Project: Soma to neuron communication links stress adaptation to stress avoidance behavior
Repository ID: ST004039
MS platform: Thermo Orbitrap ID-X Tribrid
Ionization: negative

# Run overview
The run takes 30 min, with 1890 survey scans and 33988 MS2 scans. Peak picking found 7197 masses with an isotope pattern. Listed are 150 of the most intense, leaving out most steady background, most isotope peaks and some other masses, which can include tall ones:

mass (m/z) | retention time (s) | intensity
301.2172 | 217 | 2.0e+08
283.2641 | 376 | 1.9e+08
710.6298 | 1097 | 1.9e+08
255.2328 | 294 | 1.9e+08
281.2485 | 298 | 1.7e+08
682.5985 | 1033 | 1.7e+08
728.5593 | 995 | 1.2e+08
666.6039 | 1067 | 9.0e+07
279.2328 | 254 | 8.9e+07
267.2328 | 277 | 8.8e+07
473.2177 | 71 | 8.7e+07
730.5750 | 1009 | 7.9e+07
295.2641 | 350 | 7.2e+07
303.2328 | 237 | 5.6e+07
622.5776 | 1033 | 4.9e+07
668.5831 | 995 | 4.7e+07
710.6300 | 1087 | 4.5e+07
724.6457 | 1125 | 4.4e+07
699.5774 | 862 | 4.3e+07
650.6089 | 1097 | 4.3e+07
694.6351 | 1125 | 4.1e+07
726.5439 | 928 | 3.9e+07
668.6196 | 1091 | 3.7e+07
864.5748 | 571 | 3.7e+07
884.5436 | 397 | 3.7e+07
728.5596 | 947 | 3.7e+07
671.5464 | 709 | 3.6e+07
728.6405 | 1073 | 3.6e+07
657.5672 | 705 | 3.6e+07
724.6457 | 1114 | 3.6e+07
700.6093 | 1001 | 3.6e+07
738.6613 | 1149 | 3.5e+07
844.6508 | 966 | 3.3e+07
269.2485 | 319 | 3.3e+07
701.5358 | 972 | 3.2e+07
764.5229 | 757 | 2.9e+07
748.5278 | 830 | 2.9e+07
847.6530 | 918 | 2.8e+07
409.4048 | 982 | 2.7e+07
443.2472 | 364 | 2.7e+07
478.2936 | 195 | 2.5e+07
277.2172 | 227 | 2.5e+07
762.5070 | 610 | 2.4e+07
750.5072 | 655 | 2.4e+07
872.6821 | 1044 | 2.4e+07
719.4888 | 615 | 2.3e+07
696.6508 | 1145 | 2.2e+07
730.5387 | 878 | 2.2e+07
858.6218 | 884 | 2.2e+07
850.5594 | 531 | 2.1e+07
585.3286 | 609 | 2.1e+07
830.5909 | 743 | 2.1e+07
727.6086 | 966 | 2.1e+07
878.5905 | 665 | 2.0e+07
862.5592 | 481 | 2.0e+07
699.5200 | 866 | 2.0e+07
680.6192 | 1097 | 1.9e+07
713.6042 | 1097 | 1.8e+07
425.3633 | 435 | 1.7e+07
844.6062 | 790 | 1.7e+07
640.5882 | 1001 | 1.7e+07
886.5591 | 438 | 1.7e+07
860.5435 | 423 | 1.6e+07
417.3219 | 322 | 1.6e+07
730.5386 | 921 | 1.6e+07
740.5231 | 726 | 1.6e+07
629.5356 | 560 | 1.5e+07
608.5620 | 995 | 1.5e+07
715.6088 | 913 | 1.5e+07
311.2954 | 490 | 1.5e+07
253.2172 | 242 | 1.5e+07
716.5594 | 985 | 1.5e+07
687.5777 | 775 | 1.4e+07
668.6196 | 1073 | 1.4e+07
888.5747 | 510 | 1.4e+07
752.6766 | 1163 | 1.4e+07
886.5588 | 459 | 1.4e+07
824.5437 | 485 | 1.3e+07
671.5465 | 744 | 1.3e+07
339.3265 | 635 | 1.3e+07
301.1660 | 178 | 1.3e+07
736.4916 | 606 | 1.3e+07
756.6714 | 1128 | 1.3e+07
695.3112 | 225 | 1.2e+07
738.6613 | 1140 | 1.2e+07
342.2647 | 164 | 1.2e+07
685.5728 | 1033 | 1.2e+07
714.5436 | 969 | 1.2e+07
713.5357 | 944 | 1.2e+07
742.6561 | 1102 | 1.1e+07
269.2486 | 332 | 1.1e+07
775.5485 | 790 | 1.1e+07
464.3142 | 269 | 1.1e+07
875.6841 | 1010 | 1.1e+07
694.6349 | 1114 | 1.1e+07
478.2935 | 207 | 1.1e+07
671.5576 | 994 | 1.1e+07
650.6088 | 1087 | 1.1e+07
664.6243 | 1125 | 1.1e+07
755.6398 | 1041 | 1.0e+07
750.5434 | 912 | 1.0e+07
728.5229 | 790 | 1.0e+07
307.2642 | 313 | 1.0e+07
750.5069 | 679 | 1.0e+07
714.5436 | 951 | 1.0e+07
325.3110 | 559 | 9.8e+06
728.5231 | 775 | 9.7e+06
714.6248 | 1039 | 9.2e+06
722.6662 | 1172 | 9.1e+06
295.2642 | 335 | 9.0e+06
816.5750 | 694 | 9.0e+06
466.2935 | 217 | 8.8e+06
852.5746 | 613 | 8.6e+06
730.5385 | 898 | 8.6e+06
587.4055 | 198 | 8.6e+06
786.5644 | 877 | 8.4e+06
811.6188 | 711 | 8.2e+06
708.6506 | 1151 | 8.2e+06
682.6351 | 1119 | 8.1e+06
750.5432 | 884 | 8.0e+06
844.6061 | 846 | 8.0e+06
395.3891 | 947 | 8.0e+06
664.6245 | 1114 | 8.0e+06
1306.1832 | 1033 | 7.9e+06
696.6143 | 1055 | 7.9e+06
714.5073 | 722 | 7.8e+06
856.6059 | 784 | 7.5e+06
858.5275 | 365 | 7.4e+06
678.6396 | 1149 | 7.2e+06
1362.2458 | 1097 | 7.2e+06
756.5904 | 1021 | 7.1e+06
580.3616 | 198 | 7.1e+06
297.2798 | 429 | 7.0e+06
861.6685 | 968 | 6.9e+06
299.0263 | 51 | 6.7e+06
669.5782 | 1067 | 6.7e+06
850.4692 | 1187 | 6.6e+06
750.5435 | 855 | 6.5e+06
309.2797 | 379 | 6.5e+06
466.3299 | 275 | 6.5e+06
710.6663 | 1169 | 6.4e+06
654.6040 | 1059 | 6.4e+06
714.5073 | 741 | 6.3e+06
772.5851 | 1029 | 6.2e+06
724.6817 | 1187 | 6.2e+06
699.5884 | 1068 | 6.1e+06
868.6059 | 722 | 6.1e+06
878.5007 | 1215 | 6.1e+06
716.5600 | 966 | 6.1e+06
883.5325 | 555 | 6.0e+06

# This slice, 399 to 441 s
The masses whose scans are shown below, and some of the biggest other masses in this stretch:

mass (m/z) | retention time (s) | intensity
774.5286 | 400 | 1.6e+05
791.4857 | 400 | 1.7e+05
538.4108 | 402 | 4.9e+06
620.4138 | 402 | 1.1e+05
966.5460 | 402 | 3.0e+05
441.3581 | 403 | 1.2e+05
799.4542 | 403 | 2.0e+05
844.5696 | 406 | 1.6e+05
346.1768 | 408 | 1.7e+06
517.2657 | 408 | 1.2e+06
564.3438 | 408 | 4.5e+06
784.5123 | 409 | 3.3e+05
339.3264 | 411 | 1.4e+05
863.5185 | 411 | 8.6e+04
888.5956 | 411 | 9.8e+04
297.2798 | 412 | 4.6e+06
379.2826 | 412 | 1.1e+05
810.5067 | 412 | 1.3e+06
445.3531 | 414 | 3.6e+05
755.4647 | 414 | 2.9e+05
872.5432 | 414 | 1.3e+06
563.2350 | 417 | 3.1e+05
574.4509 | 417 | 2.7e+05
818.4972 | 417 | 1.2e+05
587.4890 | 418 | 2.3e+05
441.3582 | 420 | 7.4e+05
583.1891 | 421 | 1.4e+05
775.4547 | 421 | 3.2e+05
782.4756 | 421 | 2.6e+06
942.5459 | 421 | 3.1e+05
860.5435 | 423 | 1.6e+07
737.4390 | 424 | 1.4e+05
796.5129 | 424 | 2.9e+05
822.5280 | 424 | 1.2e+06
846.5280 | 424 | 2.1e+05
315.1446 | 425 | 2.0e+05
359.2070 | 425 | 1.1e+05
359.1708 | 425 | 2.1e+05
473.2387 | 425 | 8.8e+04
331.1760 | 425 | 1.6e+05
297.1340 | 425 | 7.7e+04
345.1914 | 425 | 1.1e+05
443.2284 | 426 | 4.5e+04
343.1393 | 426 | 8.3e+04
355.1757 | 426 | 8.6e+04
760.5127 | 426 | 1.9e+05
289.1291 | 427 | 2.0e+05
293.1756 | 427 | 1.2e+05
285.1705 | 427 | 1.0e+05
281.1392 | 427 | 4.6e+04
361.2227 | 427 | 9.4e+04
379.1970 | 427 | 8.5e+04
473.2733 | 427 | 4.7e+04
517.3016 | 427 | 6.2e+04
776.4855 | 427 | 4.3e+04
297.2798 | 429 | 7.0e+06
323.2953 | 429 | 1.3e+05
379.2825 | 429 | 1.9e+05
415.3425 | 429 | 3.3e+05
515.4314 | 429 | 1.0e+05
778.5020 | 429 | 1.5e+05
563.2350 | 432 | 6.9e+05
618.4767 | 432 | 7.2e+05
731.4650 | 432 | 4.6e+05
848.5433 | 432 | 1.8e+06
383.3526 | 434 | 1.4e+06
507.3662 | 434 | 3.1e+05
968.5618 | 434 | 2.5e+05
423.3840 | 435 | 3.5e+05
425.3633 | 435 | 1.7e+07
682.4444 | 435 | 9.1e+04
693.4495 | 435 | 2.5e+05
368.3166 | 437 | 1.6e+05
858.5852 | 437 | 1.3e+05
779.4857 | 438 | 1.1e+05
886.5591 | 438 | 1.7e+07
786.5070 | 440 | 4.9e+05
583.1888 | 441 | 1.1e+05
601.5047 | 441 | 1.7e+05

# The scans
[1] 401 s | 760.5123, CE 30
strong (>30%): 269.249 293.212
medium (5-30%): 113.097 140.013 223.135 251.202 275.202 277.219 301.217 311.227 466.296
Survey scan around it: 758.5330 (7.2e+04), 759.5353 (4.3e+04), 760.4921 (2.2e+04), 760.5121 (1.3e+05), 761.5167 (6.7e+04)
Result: Tentative composition C40H75NO10P-.
Assigned peaks: m/z 301.217 C20H29O2- | m/z 293.212 C18H29O3- | m/z 275.202 C18H27O2- | m/z 269.249 C17H33O2- | m/z 251.202 C16H27O2- | m/z 223.135 C13H19O3- | m/z 113.097 C7H13O-

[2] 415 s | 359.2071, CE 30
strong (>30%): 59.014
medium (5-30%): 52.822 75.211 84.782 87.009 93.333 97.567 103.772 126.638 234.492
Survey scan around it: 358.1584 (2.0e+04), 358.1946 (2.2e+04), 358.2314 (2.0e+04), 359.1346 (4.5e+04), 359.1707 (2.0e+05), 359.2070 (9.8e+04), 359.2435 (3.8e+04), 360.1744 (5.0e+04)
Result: Composition C18H31O7-; not identified further. The spectrum may be mixed.
Assigned peaks: m/z 87.009 C3H3O3- | m/z 59.014 C2H3O2-

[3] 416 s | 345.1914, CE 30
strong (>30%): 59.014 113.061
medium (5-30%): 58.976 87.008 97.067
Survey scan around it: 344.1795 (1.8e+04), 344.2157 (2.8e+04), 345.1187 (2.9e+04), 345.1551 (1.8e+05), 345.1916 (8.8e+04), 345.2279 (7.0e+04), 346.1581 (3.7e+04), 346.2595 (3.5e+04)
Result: Composition C17H29O7-; not identified further.
Assigned peaks: m/z 113.061 C6H9O2- | m/z 97.067 C6H9O- | m/z 87.008 C3H3O3- | m/z 59.014 C2H3O2-

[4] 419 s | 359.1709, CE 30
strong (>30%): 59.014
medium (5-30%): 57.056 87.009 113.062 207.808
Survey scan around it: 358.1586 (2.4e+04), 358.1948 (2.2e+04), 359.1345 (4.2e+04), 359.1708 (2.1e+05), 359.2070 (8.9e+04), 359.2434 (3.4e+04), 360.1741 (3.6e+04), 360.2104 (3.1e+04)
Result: Composition C17H27O8-; not identified further. This scan alone may not settle the call.
Assigned peaks: m/z 113.062 C6H9O2- | m/z 87.009 C3H3O3- | m/z 59.014 C2H3O2-

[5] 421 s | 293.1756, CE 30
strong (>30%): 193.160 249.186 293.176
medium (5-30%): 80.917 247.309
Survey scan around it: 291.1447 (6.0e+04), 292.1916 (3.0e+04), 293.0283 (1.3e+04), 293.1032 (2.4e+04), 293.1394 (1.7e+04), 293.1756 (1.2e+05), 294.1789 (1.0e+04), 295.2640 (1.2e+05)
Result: C17H25O4-; most likely C17H26O4 as [M-H]-. No structure assigned.
Assigned peaks: m/z 293.176 C17H25O4- (precursor) | m/z 249.186 C16H25O2- (CO2 lost) | m/z 193.160 C13H21O-
Ranked candidates for C17H26O4 [M-H]-: CC(C(=O)O)C(=O)OC1(C(C)C)C2CC3CC(C2)CC1C3 9% | CC(C(=O)O)C(=O)OC1(C(C)C)CC2CC1C1CCCC21 3% | not listed 88%

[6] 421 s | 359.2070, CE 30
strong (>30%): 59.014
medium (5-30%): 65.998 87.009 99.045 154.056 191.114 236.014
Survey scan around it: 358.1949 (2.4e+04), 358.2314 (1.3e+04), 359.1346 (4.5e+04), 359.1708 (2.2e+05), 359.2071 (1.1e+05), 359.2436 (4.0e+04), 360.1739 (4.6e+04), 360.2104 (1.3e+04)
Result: Composition C18H31O7-; not identified further.
Assigned peaks: m/z 99.045 C5H7O2- | m/z 87.009 C3H3O3- | m/z 59.014 C2H3O2-

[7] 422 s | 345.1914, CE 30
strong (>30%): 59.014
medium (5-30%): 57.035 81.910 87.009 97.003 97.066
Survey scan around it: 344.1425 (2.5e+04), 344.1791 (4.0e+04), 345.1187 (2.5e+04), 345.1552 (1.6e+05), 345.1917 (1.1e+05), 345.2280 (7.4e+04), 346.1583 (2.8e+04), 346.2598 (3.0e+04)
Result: Composition C17H29O7-; not identified further.
Assigned peaks: m/z 97.066 C6H9O- | m/z 87.009 C3H3O3- | m/z 59.014 C2H3O2- | m/z 57.035 C3H5O-

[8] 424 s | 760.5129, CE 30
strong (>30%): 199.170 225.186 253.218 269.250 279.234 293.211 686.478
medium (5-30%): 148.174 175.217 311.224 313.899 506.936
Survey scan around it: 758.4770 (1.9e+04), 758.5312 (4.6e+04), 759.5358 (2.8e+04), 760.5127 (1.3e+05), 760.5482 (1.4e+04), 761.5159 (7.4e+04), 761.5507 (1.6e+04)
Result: Lipid: PC 30:2 (C38H72NO8P, [M+CH3COO]-). Only the total of carbons and double bonds is known.
Assigned peaks: m/z 686.478 C37H69NO8P- (C3H6O2 lost) | m/z 293.211 C18H29O3- | m/z 279.234 C18H31O2- | m/z 253.218 C16H29O2- | m/z 225.186 C14H25O2- | m/z 199.170 C12H23O2-

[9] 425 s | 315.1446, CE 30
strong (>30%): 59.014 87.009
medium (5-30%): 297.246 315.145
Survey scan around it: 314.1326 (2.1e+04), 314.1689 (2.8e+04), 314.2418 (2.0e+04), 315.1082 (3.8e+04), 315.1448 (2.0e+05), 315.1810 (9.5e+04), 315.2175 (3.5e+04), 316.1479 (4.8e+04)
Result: Tentative composition C15H23O7-. This scan alone may not settle the call.
Assigned peaks: m/z 315.145 C15H23O7- (precursor) | m/z 87.009 C3H3O3- | m/z 59.014 C2H3O2-

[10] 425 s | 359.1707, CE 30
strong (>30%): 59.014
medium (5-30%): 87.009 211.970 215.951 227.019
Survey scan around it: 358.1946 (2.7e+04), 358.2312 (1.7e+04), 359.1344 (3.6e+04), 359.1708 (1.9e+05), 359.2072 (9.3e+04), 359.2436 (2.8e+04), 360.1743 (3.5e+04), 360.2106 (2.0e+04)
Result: Composition C17H27O8-; not identified further.
Assigned peaks: m/z 87.009 C3H3O3- | m/z 59.014 C2H3O2-

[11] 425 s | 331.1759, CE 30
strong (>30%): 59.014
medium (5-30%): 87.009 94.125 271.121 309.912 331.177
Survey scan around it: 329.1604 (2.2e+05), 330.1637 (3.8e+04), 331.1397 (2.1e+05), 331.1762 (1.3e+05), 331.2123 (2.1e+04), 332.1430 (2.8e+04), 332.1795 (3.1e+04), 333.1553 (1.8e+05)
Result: Composition C16H27O7-; not identified further.
Assigned peaks: m/z 331.177 C16H27O7- (precursor) | m/z 87.009 C3H3O3- | m/z 59.014 C2H3O2-

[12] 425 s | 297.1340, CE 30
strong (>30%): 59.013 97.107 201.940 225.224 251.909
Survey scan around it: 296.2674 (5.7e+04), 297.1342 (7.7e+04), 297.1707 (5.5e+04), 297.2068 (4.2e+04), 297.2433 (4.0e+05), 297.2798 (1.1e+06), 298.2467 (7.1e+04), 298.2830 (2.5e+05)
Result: Tentative composition C15H21O6-. This scan alone may not settle the call. The spectrum may be mixed.

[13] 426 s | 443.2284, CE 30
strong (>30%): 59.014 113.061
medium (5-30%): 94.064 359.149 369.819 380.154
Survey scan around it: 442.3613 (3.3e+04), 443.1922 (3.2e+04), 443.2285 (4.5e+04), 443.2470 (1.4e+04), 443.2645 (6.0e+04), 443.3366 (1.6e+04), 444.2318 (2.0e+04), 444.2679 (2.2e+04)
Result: Tentative composition C22H35O9-. Another ion of the same compound would help confirm this. The spectrum may be mixed.
Assigned peaks: m/z 359.149 C20H23O6- | m/z 113.061 C6H9O2- | m/z 59.014 C2H3O2-

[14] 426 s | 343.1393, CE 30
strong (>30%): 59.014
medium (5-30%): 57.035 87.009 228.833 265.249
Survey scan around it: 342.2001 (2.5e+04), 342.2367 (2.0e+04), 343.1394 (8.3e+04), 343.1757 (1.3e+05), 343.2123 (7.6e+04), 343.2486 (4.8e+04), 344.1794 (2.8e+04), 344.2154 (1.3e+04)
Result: Composition C16H23O8-; not identified further.
Assigned peaks: m/z 87.009 C3H3O3- | m/z 59.014 C2H3O2- | m/z 57.035 C3H5O-

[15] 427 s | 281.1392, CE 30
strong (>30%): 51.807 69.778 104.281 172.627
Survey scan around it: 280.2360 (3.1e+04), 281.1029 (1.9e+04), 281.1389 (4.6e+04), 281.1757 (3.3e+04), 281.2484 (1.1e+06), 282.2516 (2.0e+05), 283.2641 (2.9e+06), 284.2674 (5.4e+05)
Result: Tentative composition C15H21O5-. Another ion of the same compound would help confirm this. The spectrum may be mixed.

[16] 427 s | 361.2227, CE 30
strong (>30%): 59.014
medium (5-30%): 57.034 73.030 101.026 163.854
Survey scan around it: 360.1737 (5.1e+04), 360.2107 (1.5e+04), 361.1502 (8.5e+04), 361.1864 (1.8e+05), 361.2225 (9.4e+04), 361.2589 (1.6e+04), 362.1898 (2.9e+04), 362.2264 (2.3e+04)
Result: Composition C18H33O7-; not identified further.
Assigned peaks: m/z 73.030 C3H5O2- | m/z 59.014 C2H3O2- | m/z 57.034 C3H5O-

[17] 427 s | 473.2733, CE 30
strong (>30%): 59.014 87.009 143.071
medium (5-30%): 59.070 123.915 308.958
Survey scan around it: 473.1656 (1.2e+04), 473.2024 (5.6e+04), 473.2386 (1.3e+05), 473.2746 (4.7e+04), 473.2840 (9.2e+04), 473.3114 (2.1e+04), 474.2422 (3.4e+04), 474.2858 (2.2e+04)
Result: Candidate ion formulas, none certain: C28H41O4S-, score 0.17. The spectrum may be mixed.

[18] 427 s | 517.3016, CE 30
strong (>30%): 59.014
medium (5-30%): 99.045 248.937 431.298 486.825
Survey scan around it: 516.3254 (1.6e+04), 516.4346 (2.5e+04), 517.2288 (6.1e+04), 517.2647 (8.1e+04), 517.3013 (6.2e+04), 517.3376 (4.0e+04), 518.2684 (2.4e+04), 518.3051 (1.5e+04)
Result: Unknown. The spectrum may be mixed.

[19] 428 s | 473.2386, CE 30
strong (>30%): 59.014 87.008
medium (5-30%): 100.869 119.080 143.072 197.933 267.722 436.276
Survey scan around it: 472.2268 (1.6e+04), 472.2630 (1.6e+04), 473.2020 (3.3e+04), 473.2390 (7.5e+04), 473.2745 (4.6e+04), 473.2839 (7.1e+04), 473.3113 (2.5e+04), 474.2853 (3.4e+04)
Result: Tentative composition C23H37O10-. The spectrum may be mixed.
Assigned peaks: m/z 143.072 C7H11O3- | m/z 87.008 C3H3O3- | m/z 59.014 C2H3O2-

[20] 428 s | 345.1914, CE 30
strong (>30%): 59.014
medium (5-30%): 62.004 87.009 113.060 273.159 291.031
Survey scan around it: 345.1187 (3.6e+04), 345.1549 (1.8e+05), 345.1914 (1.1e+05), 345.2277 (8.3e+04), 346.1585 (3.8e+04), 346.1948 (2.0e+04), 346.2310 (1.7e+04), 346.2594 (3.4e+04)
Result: Composition C17H29O7-; not identified further.
Assigned peaks: m/z 113.060 C6H9O2- | m/z 87.009 C3H3O3- | m/z 59.014 C2H3O2-

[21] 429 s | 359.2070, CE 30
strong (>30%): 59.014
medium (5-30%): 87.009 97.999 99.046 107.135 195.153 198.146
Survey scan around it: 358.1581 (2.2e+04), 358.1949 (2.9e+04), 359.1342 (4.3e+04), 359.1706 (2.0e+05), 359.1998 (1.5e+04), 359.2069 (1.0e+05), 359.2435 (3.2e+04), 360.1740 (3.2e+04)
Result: Composition C18H31O7-; not identified further.
Assigned peaks: m/z 99.046 C5H7O2- | m/z 87.009 C3H3O3- | m/z 59.014 C2H3O2-

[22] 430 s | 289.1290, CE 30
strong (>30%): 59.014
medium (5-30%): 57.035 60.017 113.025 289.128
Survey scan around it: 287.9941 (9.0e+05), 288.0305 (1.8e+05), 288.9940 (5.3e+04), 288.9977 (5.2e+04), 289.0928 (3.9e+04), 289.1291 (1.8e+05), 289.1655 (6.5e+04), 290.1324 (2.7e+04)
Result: Composition C13H21O7-; not identified further. This scan alone may not settle the call. The spectrum may be mixed.
Assigned peaks: m/z 289.128 C13H21O7- (precursor) | m/z 113.025 C5H5O3- | m/z 59.014 C2H3O2- | m/z 57.035 C3H5O-

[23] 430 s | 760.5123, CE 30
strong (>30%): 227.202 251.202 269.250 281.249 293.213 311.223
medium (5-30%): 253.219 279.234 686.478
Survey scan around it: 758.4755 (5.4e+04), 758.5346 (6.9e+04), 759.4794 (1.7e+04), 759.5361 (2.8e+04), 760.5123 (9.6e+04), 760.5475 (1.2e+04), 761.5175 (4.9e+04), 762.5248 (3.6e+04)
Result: The fragments point to phosphatidylcholine: PC 14:0_16:2, C38H72NO8P, [M+CH3COO]-. Chain lengths come from the fragments; sn-positions and double-bond positions are open.
Assigned peaks: m/z 686.478 C37H69NO8P- (C3H6O2 lost) | m/z 311.223 C18H31O4- | m/z 293.213 C18H29O3- | m/z 281.249 C18H33O2- | m/z 269.250 C17H33O2- | m/z 251.202 C16H27O2- | m/z 227.202 C14H27O2-

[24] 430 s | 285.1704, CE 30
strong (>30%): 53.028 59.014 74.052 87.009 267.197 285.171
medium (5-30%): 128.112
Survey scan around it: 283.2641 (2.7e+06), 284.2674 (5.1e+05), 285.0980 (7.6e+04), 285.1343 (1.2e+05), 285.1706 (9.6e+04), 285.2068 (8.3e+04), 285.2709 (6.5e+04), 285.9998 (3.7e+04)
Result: Composition C15H25O5-; not identified further. This scan alone may not settle the call. The spectrum may be mixed.
Assigned peaks: m/z 285.171 C15H25O5- (precursor) | m/z 87.009 C3H3O3- | m/z 59.014 C2H3O2-

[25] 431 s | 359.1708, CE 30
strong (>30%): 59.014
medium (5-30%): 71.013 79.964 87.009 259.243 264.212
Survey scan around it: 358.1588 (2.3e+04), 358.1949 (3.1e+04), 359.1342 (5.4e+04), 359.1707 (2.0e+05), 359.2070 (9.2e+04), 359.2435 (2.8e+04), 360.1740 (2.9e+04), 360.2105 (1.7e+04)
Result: Tentative composition C17H27O8-.
Assigned peaks: m/z 87.009 C3H3O3- | m/z 71.013 C3H3O2- | m/z 59.014 C2H3O2-

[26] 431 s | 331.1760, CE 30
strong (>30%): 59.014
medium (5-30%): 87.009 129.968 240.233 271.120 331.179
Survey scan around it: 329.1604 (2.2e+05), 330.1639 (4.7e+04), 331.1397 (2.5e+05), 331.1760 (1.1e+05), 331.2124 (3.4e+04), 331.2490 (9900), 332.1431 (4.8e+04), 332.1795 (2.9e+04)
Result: Composition C16H27O7-; not identified further.
Assigned peaks: m/z 331.179 C16H27O7- (precursor) | m/z 87.009 C3H3O3- | m/z 59.014 C2H3O2-

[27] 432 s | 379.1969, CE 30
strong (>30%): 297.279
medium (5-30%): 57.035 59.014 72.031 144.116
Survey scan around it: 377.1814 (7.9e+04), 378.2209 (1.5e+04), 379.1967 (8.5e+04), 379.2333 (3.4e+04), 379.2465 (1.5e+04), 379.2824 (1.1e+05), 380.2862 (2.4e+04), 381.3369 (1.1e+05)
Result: Tentative composition C17H31O9-. This scan alone may not settle the call. Some main peaks are unassigned, so the spectrum may be mixed. The spectrum may be mixed.

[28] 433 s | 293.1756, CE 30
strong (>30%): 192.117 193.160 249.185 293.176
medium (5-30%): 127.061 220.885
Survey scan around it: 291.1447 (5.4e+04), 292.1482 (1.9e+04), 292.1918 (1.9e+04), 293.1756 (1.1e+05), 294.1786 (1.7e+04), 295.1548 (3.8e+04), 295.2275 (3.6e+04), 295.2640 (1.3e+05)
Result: C17H25O4-; most likely C17H26O4 as [M-H]-. No structure assigned.

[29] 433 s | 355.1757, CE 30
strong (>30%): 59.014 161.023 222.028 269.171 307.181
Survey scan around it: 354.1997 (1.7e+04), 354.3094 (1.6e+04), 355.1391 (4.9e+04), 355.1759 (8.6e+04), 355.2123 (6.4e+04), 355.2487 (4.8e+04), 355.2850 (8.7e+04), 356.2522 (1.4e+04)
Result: Tentative composition C18H27O7-. The spectrum may be mixed.

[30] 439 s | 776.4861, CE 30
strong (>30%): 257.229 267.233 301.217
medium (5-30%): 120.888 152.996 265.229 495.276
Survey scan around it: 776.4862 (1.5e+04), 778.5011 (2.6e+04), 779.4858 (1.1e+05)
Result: C43H71NO9P-; most likely C43H72NO9P as [M-H]-. No structure assigned.
Assigned peaks: m/z 495.276 C30H39O6- | m/z 301.217 C20H29O2- | m/z 267.233 C17H31O2- | m/z 152.996 C3H6O5P-

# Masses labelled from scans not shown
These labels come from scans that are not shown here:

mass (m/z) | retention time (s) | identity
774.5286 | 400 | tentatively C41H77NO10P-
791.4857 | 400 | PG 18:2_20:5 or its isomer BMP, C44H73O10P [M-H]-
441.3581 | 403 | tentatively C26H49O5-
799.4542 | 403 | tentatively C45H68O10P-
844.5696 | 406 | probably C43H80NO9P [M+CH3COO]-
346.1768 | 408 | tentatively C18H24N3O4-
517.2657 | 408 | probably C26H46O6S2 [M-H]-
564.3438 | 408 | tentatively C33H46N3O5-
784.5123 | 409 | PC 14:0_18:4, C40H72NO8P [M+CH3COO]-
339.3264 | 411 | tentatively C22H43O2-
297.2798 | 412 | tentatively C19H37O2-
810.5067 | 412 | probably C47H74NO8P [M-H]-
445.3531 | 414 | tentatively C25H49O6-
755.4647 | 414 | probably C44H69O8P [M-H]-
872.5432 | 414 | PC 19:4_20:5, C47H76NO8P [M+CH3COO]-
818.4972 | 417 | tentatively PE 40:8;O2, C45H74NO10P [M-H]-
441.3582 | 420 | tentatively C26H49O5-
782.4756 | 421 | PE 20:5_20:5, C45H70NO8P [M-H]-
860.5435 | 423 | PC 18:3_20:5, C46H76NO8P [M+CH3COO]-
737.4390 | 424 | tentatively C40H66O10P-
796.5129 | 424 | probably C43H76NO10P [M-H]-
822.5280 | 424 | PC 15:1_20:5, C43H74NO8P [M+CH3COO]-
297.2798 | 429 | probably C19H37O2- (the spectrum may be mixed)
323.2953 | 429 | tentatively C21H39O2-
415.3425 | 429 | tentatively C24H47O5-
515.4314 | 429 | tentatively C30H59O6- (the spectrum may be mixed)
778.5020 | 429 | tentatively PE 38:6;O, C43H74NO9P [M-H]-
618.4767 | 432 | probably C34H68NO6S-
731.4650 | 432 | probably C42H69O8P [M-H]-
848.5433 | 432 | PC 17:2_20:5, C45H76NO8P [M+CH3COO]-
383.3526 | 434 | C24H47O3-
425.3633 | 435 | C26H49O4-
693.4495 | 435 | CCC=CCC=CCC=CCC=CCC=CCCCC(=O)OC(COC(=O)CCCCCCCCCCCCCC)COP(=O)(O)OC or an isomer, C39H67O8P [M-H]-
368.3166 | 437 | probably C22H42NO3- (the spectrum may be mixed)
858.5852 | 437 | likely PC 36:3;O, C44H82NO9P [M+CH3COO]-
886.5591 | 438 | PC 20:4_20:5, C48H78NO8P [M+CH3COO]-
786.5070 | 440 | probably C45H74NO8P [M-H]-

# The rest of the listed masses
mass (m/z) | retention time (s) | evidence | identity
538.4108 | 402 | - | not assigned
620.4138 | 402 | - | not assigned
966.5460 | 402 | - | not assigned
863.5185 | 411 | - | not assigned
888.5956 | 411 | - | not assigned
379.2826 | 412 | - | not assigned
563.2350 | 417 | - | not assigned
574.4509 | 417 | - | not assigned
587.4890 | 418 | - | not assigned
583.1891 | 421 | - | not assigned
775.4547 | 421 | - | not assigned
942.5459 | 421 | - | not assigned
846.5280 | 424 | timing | probably [M+HCOO]- of the molecule that gives 860.5435 (PC 18:3_20:5)
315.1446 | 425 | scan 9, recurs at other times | tentatively C15H23O7- (perhaps background, or a peak's tail)
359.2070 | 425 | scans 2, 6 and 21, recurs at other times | C18H31O7- (the spectrum may be mixed) (perhaps background, or a peak's tail)
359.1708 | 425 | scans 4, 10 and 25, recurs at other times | probably C17H27O8- (perhaps background, or a peak's tail)
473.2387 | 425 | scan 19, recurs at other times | tentatively C23H37O10- (the spectrum may be mixed) (perhaps background, or a peak's tail)
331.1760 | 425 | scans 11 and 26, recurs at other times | C16H27O7- (perhaps background, or a peak's tail)
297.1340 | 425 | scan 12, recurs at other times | tentatively C15H21O6- (the spectrum may be mixed) (perhaps background, or a peak's tail)
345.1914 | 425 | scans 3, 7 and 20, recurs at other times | C17H29O7- (perhaps background, or a peak's tail)
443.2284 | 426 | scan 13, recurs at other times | tentatively C22H35O9- (the spectrum may be mixed) (perhaps background, or a peak's tail)
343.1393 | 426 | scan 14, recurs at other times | C16H23O8- (perhaps background, or a peak's tail)
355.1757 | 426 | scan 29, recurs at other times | tentatively C18H27O7- (the spectrum may be mixed) (perhaps background, or a peak's tail)
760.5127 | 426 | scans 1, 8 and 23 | PC 30:2, C38H72NO8P [M+CH3COO]-
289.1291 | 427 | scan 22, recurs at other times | probably C13H21O7- (the spectrum may be mixed) (perhaps background, or a peak's tail)
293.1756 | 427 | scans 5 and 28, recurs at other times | probably C17H26O4 [M-H]- (perhaps background, or a peak's tail)
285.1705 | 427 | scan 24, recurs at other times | probably C15H25O5- (the spectrum may be mixed) (perhaps background, or a peak's tail)
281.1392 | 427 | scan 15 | tentatively C15H21O5- (the spectrum may be mixed)
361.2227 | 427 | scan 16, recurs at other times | C18H33O7- (perhaps background, or a peak's tail)
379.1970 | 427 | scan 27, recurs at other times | tentatively C17H31O9- (the spectrum may be mixed) (perhaps background, or a peak's tail)
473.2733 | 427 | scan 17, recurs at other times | not assigned (perhaps background, or a peak's tail)
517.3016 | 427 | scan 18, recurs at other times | not assigned (perhaps background, or a peak's tail)
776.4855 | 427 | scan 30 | probably C43H72NO9P [M-H]-
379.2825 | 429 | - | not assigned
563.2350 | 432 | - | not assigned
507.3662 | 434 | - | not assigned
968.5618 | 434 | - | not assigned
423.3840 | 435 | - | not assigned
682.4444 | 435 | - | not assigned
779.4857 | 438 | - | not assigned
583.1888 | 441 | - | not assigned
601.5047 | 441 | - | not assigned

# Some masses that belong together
- At 423 s, 2 masses probably come from one molecule, PC 18:3_20:5 (C46H76NO8P): 860.5435 [M+CH3COO]- and 846.5280 [M+HCOO]-.